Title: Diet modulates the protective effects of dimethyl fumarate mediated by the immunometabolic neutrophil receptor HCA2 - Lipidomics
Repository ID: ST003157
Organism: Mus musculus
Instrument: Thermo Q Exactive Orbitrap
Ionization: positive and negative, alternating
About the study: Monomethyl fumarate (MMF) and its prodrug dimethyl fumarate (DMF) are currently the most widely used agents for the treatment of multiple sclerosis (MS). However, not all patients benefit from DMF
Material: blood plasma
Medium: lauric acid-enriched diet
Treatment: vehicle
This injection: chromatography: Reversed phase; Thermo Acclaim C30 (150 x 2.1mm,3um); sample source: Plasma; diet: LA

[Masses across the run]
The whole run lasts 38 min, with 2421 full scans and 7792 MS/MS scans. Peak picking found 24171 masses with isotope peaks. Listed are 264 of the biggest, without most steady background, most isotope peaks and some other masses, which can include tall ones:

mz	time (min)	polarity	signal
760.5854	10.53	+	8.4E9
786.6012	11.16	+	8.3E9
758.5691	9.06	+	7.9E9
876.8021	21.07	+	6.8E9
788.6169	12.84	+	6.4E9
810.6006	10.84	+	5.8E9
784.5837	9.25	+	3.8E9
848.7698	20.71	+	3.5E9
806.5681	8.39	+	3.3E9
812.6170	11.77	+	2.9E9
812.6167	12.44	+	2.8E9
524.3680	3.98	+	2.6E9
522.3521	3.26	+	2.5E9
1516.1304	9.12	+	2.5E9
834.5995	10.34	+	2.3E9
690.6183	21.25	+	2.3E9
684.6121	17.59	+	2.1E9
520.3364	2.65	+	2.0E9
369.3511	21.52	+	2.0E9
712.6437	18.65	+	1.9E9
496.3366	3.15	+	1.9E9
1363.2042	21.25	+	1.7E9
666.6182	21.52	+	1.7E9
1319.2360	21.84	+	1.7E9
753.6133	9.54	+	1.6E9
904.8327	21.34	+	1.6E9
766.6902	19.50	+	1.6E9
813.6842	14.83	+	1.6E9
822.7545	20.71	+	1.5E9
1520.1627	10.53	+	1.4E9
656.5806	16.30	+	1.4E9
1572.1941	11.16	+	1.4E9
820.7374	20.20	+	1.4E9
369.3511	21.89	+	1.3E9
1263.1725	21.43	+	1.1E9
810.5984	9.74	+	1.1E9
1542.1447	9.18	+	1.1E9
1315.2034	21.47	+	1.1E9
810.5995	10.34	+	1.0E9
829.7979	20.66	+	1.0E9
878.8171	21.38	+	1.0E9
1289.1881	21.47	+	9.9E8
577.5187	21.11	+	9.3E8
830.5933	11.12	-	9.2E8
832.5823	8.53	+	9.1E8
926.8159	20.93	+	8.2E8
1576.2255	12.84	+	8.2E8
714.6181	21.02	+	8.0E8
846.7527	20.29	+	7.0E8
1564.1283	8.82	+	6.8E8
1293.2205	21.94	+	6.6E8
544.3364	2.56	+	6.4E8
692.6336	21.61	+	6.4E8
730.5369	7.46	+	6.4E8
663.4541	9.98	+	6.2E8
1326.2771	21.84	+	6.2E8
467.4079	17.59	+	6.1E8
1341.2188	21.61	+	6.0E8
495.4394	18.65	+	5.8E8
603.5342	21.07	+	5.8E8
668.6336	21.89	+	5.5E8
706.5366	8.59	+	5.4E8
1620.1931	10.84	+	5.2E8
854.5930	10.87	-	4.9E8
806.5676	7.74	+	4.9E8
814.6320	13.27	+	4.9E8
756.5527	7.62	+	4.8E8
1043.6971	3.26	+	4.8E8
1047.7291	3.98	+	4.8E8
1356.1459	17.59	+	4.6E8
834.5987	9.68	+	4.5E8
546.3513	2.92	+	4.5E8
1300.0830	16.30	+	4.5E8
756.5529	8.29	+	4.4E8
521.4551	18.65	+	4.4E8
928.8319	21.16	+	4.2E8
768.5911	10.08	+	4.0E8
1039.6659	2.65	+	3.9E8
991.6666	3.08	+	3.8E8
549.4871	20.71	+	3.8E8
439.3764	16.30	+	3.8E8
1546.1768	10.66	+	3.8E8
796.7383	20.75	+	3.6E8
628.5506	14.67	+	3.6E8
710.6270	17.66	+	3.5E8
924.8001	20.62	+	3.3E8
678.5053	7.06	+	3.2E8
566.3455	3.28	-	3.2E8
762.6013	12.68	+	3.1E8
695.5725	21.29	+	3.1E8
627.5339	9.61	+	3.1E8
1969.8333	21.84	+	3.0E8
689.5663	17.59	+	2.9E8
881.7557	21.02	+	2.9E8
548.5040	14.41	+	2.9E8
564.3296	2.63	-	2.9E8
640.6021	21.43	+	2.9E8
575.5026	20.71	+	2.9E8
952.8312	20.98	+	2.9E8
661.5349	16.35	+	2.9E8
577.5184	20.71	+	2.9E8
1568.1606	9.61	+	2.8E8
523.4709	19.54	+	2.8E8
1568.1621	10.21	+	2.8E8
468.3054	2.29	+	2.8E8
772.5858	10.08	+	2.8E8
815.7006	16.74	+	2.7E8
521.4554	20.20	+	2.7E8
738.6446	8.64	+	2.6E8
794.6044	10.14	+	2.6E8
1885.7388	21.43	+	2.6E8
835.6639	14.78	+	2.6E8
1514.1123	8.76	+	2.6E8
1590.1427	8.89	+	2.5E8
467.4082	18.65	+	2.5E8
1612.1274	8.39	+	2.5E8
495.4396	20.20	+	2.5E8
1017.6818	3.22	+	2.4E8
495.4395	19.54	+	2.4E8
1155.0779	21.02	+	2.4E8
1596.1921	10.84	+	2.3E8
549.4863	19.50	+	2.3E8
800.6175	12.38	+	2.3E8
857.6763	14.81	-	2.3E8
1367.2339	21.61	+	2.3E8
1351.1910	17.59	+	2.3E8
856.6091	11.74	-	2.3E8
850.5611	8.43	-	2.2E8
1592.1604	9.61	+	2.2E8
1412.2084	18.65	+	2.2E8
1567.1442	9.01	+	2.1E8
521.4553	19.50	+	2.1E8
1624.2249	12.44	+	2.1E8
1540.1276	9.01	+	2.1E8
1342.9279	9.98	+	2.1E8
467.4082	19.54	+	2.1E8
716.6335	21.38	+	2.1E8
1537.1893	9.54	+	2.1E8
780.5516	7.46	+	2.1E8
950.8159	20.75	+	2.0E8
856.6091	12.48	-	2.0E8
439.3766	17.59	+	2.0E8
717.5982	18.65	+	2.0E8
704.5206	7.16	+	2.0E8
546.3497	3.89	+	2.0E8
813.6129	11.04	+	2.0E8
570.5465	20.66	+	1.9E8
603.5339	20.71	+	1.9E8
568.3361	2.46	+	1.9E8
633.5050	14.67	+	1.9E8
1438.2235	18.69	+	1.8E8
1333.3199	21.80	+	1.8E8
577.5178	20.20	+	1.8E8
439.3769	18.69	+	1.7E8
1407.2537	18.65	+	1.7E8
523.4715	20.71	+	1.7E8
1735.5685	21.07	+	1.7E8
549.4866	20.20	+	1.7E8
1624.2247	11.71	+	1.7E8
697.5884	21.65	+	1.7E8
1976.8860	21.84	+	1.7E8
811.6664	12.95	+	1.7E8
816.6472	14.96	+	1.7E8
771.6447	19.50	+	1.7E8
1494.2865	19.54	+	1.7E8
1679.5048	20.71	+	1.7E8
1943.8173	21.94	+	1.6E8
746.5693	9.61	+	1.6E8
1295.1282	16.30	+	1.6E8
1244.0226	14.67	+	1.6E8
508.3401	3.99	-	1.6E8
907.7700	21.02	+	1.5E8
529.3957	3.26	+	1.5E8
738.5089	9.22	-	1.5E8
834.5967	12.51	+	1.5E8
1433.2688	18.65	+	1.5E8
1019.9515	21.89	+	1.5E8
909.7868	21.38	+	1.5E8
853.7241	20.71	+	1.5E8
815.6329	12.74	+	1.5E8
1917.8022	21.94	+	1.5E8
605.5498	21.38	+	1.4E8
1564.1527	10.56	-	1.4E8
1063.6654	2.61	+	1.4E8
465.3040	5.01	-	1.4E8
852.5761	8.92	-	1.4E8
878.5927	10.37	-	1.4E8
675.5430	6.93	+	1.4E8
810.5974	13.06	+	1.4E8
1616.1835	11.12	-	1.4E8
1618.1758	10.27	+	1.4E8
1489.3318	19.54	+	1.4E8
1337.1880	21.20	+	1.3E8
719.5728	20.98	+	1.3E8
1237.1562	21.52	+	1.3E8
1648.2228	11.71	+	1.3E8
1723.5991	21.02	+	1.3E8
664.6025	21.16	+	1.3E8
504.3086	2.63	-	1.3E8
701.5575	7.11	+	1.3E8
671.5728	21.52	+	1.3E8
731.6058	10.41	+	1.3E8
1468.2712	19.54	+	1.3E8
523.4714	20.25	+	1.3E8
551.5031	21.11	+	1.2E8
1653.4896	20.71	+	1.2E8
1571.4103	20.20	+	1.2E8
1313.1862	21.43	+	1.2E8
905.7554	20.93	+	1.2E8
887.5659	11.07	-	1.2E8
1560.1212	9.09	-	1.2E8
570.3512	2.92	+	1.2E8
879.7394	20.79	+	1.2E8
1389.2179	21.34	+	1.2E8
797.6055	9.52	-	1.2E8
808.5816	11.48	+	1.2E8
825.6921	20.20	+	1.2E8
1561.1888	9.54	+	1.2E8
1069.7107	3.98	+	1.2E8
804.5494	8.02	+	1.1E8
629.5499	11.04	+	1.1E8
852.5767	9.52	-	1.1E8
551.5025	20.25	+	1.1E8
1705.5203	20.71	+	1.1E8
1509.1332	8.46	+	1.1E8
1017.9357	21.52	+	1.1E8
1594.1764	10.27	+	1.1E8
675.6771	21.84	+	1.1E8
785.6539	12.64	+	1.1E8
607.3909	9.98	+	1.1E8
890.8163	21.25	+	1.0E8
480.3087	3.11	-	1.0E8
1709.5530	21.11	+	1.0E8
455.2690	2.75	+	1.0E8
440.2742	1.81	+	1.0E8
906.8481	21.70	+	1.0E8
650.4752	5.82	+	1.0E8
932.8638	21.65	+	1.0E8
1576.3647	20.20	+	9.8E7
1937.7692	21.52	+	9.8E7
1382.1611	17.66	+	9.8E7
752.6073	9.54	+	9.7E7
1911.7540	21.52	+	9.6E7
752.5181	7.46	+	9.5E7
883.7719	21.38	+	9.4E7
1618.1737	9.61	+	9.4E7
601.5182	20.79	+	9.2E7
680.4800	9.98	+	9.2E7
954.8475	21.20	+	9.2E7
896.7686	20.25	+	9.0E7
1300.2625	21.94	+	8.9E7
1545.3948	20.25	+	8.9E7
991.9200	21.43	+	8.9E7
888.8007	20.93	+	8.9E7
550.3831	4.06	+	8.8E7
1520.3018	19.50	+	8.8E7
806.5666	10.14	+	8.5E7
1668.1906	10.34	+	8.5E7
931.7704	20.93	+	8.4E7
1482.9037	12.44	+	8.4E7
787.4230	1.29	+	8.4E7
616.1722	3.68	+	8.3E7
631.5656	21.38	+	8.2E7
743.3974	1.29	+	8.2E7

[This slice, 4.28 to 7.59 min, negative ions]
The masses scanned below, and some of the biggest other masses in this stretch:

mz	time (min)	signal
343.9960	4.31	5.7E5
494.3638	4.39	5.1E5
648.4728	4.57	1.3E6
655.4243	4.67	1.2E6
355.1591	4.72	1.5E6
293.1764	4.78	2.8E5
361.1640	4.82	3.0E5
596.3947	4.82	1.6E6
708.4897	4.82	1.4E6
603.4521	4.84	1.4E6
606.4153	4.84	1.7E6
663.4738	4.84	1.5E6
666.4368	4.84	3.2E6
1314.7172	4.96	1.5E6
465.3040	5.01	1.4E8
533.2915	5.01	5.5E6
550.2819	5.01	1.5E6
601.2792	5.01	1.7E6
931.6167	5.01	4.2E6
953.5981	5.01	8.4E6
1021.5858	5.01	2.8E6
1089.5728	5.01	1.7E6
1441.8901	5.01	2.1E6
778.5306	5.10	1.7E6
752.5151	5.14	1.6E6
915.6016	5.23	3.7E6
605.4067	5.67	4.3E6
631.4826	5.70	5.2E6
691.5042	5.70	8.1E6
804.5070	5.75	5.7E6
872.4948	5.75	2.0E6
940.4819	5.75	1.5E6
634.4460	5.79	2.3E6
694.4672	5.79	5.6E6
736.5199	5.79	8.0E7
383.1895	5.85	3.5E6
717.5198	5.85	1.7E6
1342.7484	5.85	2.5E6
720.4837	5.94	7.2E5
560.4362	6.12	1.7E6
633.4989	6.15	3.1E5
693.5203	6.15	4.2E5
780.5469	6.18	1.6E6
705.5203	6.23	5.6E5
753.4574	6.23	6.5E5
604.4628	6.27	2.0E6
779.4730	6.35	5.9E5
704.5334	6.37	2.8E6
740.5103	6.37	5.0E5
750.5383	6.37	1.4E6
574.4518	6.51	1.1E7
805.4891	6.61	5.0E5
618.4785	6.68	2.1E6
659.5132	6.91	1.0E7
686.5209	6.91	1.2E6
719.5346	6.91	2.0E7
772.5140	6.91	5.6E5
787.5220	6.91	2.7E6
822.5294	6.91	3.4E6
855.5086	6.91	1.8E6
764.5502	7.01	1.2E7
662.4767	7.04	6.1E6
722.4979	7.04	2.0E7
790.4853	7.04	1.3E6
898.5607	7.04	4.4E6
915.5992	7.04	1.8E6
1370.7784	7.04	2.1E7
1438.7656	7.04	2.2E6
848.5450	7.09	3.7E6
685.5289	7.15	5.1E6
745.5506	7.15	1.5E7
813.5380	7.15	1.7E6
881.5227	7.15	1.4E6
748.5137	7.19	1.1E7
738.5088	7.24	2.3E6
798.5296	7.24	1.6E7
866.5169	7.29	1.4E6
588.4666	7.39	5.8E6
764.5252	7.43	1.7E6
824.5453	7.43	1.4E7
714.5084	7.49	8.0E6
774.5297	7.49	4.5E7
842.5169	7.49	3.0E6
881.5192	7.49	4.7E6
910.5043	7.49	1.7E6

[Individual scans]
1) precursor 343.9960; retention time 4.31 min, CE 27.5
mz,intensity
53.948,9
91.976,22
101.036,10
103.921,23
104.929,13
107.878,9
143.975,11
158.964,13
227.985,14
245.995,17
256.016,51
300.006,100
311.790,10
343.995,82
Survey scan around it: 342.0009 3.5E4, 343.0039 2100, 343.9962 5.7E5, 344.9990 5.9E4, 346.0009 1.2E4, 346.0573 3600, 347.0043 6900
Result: Precursor loses CO2 to 300.006. Candidate ion formulas, none certain: C7H11N3O9PS- 0.09. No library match.

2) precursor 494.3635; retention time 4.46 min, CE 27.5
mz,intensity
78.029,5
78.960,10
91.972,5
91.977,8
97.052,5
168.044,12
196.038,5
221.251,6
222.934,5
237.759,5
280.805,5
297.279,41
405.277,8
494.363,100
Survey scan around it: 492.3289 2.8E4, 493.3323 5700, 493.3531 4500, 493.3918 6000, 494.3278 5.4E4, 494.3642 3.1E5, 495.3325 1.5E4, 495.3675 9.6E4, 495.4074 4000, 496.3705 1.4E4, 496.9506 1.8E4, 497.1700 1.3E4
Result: Assigned ions: 405.277 C21H42O5P-, 297.279 C19H37O2-, 168.044 C4H11NO4P-, 78.960 O3P-. Ion formula probably C25H53NO6P-.
Chance of each structure for C25H54NO6P [M-H]-: CCCCCCCCCCCCCCCCCCOCC(O)COP(=O)(O)OCCN(C)C, p=16%; not listed, p=84%

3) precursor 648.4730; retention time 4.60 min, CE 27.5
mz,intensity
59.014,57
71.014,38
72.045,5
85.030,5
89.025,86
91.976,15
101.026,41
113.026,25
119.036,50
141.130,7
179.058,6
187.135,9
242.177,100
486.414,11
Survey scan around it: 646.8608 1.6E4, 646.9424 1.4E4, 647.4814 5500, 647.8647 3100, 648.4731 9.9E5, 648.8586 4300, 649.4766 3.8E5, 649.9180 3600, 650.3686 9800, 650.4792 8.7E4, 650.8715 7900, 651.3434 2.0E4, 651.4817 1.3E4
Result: Small ions: 141.130 C9H17O-, 113.026 C5H5O3-, 72.045 C3H6NO-, 71.014 C3H3O2-, 59.014 C2H3O2-. Possible markers: 113.026 (hexuronic acid or hexose fragment). Candidate ion formulas, none certain: C34H66NO10- 0.25; C40H62N3O4- 0.14. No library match.

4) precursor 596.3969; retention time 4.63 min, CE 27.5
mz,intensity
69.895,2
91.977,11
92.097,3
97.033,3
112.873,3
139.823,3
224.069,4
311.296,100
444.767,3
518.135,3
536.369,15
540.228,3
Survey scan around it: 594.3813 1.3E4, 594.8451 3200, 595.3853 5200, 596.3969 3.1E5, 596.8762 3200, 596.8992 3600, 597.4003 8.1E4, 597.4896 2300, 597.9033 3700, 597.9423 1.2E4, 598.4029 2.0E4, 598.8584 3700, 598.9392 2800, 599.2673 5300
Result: Assigned ions: 536.369 C27H55NO7P-, 311.296 C20H39O2-. Tentatively the lipid LPC 20:0 (C28H58NO7P, [M+HCOO]-).

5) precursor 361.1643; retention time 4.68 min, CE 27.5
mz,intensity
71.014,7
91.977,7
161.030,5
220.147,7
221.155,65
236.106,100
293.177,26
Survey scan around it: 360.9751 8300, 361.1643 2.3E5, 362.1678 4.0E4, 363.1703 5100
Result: Ion formula probably C18H26NaO6-. This ion alone may not settle the call.

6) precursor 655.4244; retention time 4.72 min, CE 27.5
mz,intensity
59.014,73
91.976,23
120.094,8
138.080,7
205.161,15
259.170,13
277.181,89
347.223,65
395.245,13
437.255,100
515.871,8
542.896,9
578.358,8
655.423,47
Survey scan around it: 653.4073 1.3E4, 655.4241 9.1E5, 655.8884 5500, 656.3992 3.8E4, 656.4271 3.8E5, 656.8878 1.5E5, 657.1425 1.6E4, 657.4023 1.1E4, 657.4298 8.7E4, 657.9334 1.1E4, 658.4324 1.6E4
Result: Fragment formulas: 437.255 C24H37O7-, 277.181 C17H25O3-, 59.014 C2H3O2-. Tentatively CC(C)(C)c1cc(CCC(=O)OCC(CO)(CO)COC(=O)CCc2cc(C(C)(C)C)c(O)c(C(C)(C)C)c2)cc(C(C)(C)C)c1O or a related isomer (C39H60O8, [M-H]-). Class: Benzene and substituted derivatives.
Chance of each structure for C39H60O8 [M-H]-: CC(C)(C)c1cc(CCC(=O)OCC(CO)(CO)COC(=O)CCc2cc(C(C)(C)C)c(O)c(C(C)(C)C)c2)cc(C(C)(C)C)c1O, p=42%; not listed, p=58%

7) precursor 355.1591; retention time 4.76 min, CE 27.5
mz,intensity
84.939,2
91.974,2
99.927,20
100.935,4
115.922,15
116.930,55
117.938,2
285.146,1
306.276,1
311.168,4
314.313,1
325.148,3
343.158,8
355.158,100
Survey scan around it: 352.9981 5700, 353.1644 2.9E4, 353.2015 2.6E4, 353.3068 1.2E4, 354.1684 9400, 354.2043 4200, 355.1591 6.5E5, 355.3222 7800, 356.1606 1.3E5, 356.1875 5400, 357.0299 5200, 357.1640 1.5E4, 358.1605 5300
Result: Reads as iron adduct ion (FeC17H31O4-).

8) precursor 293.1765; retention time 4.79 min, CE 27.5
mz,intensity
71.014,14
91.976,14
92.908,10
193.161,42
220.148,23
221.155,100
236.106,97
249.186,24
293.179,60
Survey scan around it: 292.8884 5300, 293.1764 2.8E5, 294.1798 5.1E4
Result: Comes out with scan 5, which has this ion among its fragments, so it may be a piece formed before the scan. Going by this scan only: Precursor loses CO2 to 249.186. Peaks explained: 221.155 C14H21O2-, 193.161 C13H21O-. Likely CC(C)(C)C1=CC(O)(CCC(=O)O)C=C(C(C)(C)C)C1=O or a close isomer (C17H26O4, [M-H]-). Class: Prenol lipids.
Chance of each structure for C17H26O4 [M-H]-: CC(C)(C)C1=CC(O)(CCC(=O)O)C=C(C(C)(C)C)C1=O, p=43%; not listed, p=57%

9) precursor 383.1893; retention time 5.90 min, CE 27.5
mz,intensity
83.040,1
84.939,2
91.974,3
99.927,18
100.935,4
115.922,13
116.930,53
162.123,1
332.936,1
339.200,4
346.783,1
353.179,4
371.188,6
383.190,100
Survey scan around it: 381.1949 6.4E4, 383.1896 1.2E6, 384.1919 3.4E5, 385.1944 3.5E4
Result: Reads as iron adduct ion (FeC16H38NO3Cl-).

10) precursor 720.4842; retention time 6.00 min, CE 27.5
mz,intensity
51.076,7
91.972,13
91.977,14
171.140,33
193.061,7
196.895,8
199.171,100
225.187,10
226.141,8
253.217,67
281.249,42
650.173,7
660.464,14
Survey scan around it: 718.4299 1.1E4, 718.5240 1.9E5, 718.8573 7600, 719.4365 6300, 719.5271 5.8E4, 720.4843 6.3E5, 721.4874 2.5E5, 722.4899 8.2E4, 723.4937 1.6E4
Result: Fragment formulas: 281.249 C18H33O2-, 253.217 C16H29O2-, 199.171 C12H23O2-, 171.140 C10H19O2-. phosphatidylcholine; PC 28:1; C36H70NO8P; [M+HCOO]-.

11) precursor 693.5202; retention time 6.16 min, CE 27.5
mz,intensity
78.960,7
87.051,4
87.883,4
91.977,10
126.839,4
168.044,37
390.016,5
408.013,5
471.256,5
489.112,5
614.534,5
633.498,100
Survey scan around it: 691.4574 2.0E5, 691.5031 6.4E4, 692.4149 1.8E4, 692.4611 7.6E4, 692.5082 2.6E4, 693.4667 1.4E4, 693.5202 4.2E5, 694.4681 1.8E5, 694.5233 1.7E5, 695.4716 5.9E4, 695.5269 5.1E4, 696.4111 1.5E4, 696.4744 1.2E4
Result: Peaks explained: 633.498 C34H70N2O6P-, 168.044 C4H11NO4P-, 78.960 O3P-. Level 3: SM 30:0;O2 | C35H73N2O6P | [M+HCOO]-.

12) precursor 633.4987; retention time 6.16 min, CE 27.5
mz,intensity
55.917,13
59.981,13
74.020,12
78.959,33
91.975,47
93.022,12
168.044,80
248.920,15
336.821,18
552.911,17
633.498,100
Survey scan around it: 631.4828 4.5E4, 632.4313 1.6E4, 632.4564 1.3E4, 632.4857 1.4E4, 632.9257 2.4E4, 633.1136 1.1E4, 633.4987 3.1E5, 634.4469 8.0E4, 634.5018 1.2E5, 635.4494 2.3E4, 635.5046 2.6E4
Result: Elutes with scan 11, which has this ion among its fragments, so it may be a piece broken off in the ion source. From this scan alone: Candidate ion formulas, none certain: C34H70N2O6P- 0.10. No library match.

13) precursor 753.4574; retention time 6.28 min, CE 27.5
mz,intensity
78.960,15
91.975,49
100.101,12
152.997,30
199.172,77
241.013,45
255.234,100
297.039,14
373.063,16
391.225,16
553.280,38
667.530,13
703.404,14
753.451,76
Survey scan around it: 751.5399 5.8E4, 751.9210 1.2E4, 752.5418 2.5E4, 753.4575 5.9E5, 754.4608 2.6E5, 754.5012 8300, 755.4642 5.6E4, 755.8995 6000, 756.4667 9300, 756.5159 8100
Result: Fragments: 255.234 C16H31O2-, 199.172 C12H23O2-. Level 3: PI 12:0_16:0 | C37H71O13P | [M-H]-.

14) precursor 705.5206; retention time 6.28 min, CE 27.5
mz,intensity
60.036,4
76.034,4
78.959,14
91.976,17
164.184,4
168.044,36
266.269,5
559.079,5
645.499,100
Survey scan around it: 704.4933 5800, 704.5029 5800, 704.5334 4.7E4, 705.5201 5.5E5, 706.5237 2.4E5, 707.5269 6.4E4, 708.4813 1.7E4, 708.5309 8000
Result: SM 31:1;O2, C36H73N2O6P, [M+HCOO]-; sphingomyelin by its class-specific fragments.

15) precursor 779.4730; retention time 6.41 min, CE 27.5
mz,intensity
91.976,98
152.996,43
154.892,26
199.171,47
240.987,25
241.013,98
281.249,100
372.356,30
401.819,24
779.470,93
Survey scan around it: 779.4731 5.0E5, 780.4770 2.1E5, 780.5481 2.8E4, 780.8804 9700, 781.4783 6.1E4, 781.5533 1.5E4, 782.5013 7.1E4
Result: Fragments: 281.249 C18H33O2-, 241.013 C6H10O8P-, 199.171 C12H23O2-. Level 3: PI 12:0_18:1 | C39H73O13P | [M-H]-.

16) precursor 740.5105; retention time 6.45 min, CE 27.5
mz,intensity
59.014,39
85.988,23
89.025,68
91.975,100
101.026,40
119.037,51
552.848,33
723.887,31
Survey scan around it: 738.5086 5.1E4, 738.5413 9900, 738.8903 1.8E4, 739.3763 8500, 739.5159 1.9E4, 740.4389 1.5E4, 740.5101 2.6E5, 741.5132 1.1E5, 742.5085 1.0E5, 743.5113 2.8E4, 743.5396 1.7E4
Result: Likely the lipid HexCer 32:0;O4 (C38H75NO10, [M+Cl]-). This ion alone may not settle the call.

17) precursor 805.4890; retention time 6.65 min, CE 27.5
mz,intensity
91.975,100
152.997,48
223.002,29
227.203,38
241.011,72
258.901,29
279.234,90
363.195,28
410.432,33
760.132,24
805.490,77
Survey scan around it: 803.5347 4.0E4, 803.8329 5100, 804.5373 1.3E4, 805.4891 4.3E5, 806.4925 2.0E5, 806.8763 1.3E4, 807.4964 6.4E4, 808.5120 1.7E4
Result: Assigned product ions: 279.234 C18H31O2-, 241.011 C6H10O8P-, 227.203 C14H27O2-, 152.997 C3H6O5P-. The fragments point to phosphatidylinositol: PI 14:0_18:2, C41H75O13P, [M-H]-.

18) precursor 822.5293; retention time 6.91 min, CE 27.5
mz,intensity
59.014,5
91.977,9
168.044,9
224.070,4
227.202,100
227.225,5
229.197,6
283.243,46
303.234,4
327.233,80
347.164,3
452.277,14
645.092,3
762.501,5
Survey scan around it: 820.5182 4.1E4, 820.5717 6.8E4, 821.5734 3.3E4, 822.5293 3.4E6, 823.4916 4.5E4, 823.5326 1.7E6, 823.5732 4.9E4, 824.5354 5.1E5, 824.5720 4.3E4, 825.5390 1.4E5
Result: Fragment formulas: 283.243 C21H31-, 229.197 C17H25-, 227.202 C14H27O2-, 224.070 C7H15NO5P-, 168.044 C4H11NO4P-, 59.014 C2H3O2-. The fragments point to phosphatidylcholine: PC 14:0_22:6, C44H76NO8P, [M+HCOO]-. Double-bond positions are not determined.

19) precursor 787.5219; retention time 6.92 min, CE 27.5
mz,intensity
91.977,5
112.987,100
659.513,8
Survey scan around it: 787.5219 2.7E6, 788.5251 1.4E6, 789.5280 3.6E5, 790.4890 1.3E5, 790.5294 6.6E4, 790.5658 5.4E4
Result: The ion is C39H77N2NaO10P-. This ion alone may not settle the call.

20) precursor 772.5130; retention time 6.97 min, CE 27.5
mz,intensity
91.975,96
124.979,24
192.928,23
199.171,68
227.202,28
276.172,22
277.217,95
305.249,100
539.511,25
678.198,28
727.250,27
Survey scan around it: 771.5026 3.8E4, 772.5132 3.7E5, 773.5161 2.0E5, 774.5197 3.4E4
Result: Fragment formulas: 305.249 C20H33O2-, 277.217 C18H29O2-, 199.171 C12H23O2-. The ion is C41H75NO10P-. Class: Glycerophospholipids.

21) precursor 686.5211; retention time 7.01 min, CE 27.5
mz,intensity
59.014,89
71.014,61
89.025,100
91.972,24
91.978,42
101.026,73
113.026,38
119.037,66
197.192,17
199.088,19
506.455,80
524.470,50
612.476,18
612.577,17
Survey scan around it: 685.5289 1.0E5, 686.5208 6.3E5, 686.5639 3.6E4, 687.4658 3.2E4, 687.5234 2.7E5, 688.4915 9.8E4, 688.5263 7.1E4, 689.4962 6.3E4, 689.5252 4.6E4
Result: Fragment formulas: 506.455 C32H60NO3-, 89.025 C3H5O3-, 59.014 C2H3O2-. Lipid HexCer 32:1;O3 (C38H73NO9, [M-H]-); chains and positions are not fixed.

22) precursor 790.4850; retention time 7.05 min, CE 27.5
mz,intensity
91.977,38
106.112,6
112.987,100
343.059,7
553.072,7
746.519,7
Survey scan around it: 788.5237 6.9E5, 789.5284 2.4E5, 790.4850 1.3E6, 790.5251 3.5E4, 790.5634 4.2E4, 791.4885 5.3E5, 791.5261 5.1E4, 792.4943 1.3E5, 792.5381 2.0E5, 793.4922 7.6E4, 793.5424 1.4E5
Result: The ion is C38H74NNaO12P-. This ion alone may not settle the call.

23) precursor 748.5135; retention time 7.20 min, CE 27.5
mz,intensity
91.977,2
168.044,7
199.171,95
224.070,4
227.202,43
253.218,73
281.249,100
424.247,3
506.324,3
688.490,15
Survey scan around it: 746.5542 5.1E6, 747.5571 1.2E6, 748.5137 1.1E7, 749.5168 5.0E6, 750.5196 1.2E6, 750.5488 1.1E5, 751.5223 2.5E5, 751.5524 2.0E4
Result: phosphatidylcholine; PC 30:1; C38H74NO8P; [M+HCOO]-. Only the total of carbons and double bonds is known.

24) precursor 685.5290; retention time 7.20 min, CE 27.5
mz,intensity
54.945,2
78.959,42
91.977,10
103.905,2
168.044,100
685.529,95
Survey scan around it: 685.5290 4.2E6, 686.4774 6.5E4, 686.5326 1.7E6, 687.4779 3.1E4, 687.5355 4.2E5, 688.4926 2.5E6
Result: Fragments: 168.044 C4H11NO4P-, 78.959 O3P-. Lipid SM 33:2;O2 (C38H75N2O6P, [M-H]-); chains and positions are not fixed.

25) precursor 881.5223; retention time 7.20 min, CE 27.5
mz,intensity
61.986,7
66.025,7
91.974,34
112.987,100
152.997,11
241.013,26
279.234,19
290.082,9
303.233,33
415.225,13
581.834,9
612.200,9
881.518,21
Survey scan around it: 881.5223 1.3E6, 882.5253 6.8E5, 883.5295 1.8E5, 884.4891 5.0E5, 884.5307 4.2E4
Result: Assigned ions: 303.233 C20H31O2-, 241.013 C6H10O8P-, 112.987 C4HO4-. The fragments point to phosphatidylinositol: PI 18:2_20:4, C47H79O13P, [M-H]-. Chain lengths come from the fragments; sn-positions and double-bond positions are open.

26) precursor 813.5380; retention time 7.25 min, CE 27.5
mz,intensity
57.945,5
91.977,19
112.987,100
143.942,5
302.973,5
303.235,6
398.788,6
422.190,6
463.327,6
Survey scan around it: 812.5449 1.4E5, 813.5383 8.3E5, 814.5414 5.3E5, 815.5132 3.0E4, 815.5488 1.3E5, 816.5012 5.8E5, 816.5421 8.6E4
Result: The ion is C41H79N2NaO10P-. This ion alone may not settle the call.

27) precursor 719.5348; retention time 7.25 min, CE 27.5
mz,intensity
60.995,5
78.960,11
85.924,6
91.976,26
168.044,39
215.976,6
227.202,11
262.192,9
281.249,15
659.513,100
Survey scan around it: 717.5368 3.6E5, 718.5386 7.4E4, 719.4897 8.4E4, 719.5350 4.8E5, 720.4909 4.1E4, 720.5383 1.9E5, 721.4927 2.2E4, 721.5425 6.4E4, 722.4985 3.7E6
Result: Fragment formulas: 659.513 C36H72N2O6P-, 281.249 C18H33O2-, 168.044 C4H11NO4P-. Lipid: SM 32:1;O2 (C37H75N2O6P, [M+HCOO]-).

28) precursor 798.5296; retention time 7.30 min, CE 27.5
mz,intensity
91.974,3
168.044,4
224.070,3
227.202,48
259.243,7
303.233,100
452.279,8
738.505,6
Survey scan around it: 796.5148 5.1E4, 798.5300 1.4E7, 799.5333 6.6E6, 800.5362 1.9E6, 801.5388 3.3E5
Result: Peaks explained: 452.279 C21H43NO7P-, 303.233 C20H31O2-, 227.202 C14H27O2-. [M+HCOO]- of PC 14:0_20:4, C42H76NO8P (rule-based lipid annotation). Double-bond positions are not determined.

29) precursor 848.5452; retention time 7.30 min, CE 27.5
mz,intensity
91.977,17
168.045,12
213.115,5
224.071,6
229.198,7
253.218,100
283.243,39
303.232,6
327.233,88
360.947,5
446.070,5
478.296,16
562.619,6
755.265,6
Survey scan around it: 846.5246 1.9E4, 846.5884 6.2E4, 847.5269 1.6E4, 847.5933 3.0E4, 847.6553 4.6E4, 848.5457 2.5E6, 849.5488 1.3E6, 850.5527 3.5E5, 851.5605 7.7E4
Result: Fragment formulas: 303.232 C20H31O2-, 283.243 C21H31-, 253.218 C16H29O2-, 229.198 C17H25-. Likely formula C46H78NO8P ([M+HCOO]-, ion C47H79NO10P-). Class: Glycerophospholipids.

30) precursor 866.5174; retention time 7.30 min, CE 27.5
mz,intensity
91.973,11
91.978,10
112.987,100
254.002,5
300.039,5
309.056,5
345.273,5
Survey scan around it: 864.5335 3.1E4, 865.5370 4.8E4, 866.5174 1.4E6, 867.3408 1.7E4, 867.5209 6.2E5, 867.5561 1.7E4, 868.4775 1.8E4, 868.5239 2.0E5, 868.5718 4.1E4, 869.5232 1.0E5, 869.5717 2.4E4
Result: Comes out with scan 28, and together they fit one molecule, C42H76NO8P, as [M+HCOO]- there and [M+HCOO+HCOONa]- here. That would make the ion C44H78NNaO12P-.

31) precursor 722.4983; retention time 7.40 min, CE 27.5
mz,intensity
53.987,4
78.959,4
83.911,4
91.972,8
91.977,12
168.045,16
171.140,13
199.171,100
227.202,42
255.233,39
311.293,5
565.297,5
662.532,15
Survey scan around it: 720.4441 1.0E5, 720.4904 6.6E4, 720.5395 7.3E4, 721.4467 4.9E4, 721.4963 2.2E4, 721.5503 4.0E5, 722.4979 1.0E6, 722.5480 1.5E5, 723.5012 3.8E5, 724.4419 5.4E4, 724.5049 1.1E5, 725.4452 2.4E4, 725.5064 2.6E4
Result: Likely formula C36H72NO8P ([M+HCOO]-, ion C37H73NO10P-). Class: Glycerophospholipids.

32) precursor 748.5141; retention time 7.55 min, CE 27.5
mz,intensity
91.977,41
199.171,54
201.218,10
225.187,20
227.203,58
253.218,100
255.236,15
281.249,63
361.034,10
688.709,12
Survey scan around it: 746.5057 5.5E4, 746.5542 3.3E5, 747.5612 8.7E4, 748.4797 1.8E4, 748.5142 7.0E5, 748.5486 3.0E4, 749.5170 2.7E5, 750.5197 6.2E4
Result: Assigned product ions: 281.249 C18H33O2-, 253.218 C16H29O2-. Likely formula C38H74NO8P ([M+HCOO]-, ion C39H75NO10P-). Class: Glycerophospholipids.

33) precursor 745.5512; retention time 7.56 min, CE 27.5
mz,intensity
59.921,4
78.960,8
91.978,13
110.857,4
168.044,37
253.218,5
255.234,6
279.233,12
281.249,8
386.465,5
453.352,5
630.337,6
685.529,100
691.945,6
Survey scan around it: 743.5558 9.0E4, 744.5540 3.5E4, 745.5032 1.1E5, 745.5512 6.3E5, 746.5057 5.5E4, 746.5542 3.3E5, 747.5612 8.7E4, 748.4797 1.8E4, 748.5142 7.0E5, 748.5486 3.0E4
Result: Assigned product ions: 685.529 C38H74N2O6P-, 281.249 C18H33O2-, 279.233 C18H31O2-, 255.234 C16H31O2-, 168.044 C4H11NO4P-, 78.960 O3P-. SM 34:2;O2, C39H77N2O6P, [M+HCOO]-; sphingomyelin by its class-specific fragments.

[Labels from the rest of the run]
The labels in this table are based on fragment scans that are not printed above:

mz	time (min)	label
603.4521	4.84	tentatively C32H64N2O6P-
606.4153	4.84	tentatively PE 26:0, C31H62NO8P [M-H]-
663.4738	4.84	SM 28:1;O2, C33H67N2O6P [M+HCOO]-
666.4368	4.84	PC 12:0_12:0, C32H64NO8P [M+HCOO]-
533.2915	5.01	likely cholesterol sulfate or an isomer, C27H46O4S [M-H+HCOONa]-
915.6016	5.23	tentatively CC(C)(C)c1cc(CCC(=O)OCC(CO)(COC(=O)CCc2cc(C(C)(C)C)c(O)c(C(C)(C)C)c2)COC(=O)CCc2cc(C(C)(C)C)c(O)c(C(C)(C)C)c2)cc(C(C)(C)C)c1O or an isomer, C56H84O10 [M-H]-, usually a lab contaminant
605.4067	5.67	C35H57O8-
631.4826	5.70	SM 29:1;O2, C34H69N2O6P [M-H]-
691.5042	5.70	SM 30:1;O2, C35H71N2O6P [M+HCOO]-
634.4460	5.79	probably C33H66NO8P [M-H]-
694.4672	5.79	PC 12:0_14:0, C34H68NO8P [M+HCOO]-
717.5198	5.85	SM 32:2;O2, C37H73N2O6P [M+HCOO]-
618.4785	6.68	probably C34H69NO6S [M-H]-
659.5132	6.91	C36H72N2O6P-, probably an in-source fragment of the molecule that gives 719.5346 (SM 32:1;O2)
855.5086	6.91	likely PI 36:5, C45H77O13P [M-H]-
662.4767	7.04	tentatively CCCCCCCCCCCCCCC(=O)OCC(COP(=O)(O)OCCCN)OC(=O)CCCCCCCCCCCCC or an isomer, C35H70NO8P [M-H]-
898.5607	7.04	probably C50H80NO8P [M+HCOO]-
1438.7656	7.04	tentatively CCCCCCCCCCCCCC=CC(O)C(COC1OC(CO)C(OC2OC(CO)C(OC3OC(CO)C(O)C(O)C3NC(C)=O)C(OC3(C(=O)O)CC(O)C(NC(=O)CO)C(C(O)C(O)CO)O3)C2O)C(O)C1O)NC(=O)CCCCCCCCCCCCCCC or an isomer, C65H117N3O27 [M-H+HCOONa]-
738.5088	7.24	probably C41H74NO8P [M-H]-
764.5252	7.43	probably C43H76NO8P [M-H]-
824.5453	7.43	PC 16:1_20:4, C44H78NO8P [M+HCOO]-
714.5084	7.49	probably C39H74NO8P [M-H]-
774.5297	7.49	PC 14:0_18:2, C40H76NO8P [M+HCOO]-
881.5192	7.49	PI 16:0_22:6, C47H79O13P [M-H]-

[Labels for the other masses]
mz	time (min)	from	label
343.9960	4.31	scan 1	unknown
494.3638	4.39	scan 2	tentatively C25H53NO6P-
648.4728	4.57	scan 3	unknown
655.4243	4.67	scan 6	tentatively CC(C)(C)c1cc(CCC(=O)OCC(CO)(CO)COC(=O)CCc2cc(C(C)(C)C)c(O)c(C(C)(C)C)c2)cc(C(C)(C)C)c1O or an isomer, C39H60O8 [M-H]-, usually a lab contaminant
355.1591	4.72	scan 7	probably an iron adduct ion
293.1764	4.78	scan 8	likely CC(C)(C)C1=CC(O)(CCC(=O)O)C=C(C(C)(C)C)C1=O or an isomer, C17H26O4 [M-H]-, usually a lab contaminant
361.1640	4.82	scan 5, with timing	probably [M-H+HCOONa]- of the molecule that gives 293.1764 (likely CC(C)(C)C1=CC(O)(CCC(=O)O)C=C(C(C)(C)C)C1=O or an isomer), usually a lab contaminant
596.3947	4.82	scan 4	tentatively LPC 20:0, C28H58NO7P [M+HCOO]-
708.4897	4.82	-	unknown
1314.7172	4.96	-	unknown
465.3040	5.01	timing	probably [M-H]- of the molecule that gives 533.2915 (likely cholesterol sulfate or an isomer)
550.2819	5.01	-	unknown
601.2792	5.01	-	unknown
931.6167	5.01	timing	probably [2M-H]- of the molecule that gives 533.2915 (likely cholesterol sulfate or an isomer)
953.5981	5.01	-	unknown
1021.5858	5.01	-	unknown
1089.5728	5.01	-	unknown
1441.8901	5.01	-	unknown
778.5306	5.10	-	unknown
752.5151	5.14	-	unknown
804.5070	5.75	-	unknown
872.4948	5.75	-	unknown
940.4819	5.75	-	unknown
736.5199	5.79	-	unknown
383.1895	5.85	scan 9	probably an iron adduct ion
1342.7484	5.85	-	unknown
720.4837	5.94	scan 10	PC 28:1, C36H70NO8P [M+HCOO]-
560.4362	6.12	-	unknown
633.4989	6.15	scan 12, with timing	probably an in-source fragment of the molecule that gives 693.5203 (SM 30:0;O2)
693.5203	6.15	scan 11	SM 30:0;O2, C35H73N2O6P [M+HCOO]-
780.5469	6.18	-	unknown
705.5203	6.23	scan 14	SM 31:1;O2, C36H73N2O6P [M+HCOO]-
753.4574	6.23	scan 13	PI 12:0_16:0, C37H71O13P [M-H]-
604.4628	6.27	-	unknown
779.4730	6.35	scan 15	PI 12:0_18:1, C39H73O13P [M-H]-
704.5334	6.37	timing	probably [M-H]- of the molecule that gives 740.5103 (likely HexCer 32:0;O4)
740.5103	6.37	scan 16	likely HexCer 32:0;O4, C38H75NO10 [M+Cl]-
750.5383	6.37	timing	probably [M+HCOO]- of the molecule that gives 740.5103 (likely HexCer 32:0;O4)
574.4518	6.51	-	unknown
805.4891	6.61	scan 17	PI 14:0_18:2, C41H75O13P [M-H]-
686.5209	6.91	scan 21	HexCer 32:1;O3, C38H73NO9 [M-H]-
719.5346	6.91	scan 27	SM 32:1;O2, C37H75N2O6P [M+HCOO]-
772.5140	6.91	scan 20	C41H75NO10P-
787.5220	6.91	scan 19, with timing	probably [M+HCOO+HCOONa]- of the molecule that gives 719.5346 (SM 32:1;O2)
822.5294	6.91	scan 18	PC 14:0_22:6, C44H76NO8P [M+HCOO]-
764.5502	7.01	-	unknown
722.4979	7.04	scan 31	probably C36H72NO8P [M+HCOO]-
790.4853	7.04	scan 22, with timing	probably [M+HCOO+HCOONa]- of the molecule that gives 722.4979 (C36H72NO8P)
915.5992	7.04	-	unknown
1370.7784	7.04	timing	probably [M-H]- of the molecule that gives 1438.7656 (C65H117N3O27)
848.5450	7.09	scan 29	probably C46H78NO8P [M+HCOO]-
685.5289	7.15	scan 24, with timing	SM 33:2;O2, C38H75N2O6P [M-H]-, though it may just be an in-source fragment of the molecule that gives 745.5506 (SM 34:2;O2)
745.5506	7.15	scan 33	SM 34:2;O2, C39H77N2O6P [M+HCOO]-
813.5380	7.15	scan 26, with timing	probably [M+HCOO+HCOONa]- of the molecule that gives 745.5506 (SM 34:2;O2)
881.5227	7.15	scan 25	PI 18:2_20:4, C47H79O13P [M-H]-
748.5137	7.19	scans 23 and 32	PC 30:1, C38H74NO8P [M+HCOO]-
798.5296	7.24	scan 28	PC 14:0_20:4, C42H76NO8P [M+HCOO]-
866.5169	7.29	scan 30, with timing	probably [M+HCOO+HCOONa]- of the molecule that gives 798.5296 (PC 14:0_20:4)
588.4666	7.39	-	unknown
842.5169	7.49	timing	probably [M+HCOO+HCOONa]- of the molecule that gives 774.5297 (PC 14:0_18:2)
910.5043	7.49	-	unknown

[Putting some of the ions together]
- At 4.78 min, 2 masses probably come from one molecule, likely CC(C)(C)C1=CC(O)(CCC(=O)O)C=C(C(C)(C)C)C1=O or an isomer (C17H26O4), usually a lab contaminant: 293.1764 [M-H]- and 361.1640 [M-H+HCOONa]-.
- At 5.01 min, 3 masses probably come from one molecule, likely cholesterol sulfate or an isomer (C27H46O4S): 533.2915 [M-H+HCOONa]-, 465.3040 [M-H]- and 931.6167 [2M-H]-.
- At 6.15 min, 2 masses probably come from one molecule, SM 30:0;O2 (C35H73N2O6P): 693.5203 [M+HCOO]- and 633.4989 fragment.
- At 6.37 min, 3 masses probably come from one molecule, likely HexCer 32:0;O4 (C38H75NO10): 740.5103 [M+Cl]-, 704.5334 [M-H]- and 750.5383 [M+HCOO]-.
- At 6.91 min, 3 masses probably come from one molecule, SM 32:1;O2 (C37H75N2O6P): 719.5346 [M+HCOO]-, 787.5220 [M+HCOO+HCOONa]- and 659.5132 fragment.
- At 7.04 min, 2 masses probably come from one molecule, tentatively CCCCCCCCCCCCCC=CC(O)C(COC1OC(CO)C(OC2OC(CO)C(OC3OC(CO)C(O)C(O)C3NC(C)=O)C(OC3(C(=O)O)CC(O)C(NC(=O)CO)C(C(O)C(O)CO)O3)C2O)C(O)C1O)NC(=O)CCCCCCCCCCCCCCC or an isomer (C65H117N3O27): 1438.7656 [M-H+HCOONa]- and 1370.7784 [M-H]-.
- At 7.04 min, 2 masses probably come from one molecule, C36H72NO8P: 722.4979 [M+HCOO]- and 790.4853 [M+HCOO+HCOONa]-.
- At 7.15 min, 2 masses probably come from one molecule, SM 34:2;O2 (C39H77N2O6P): 745.5506 [M+HCOO]- and 813.5380 [M+HCOO+HCOONa]-.
- At 7.24 min, 2 masses probably come from one molecule, PC 14:0_20:4 (C42H76NO8P): 798.5296 [M+HCOO]- and 866.5169 [M+HCOO+HCOONa]-.
- At 7.49 min, 2 masses probably come from one molecule, PC 14:0_18:2 (C40H76NO8P): 774.5297 [M+HCOO]- and 842.5169 [M+HCOO+HCOONa]-.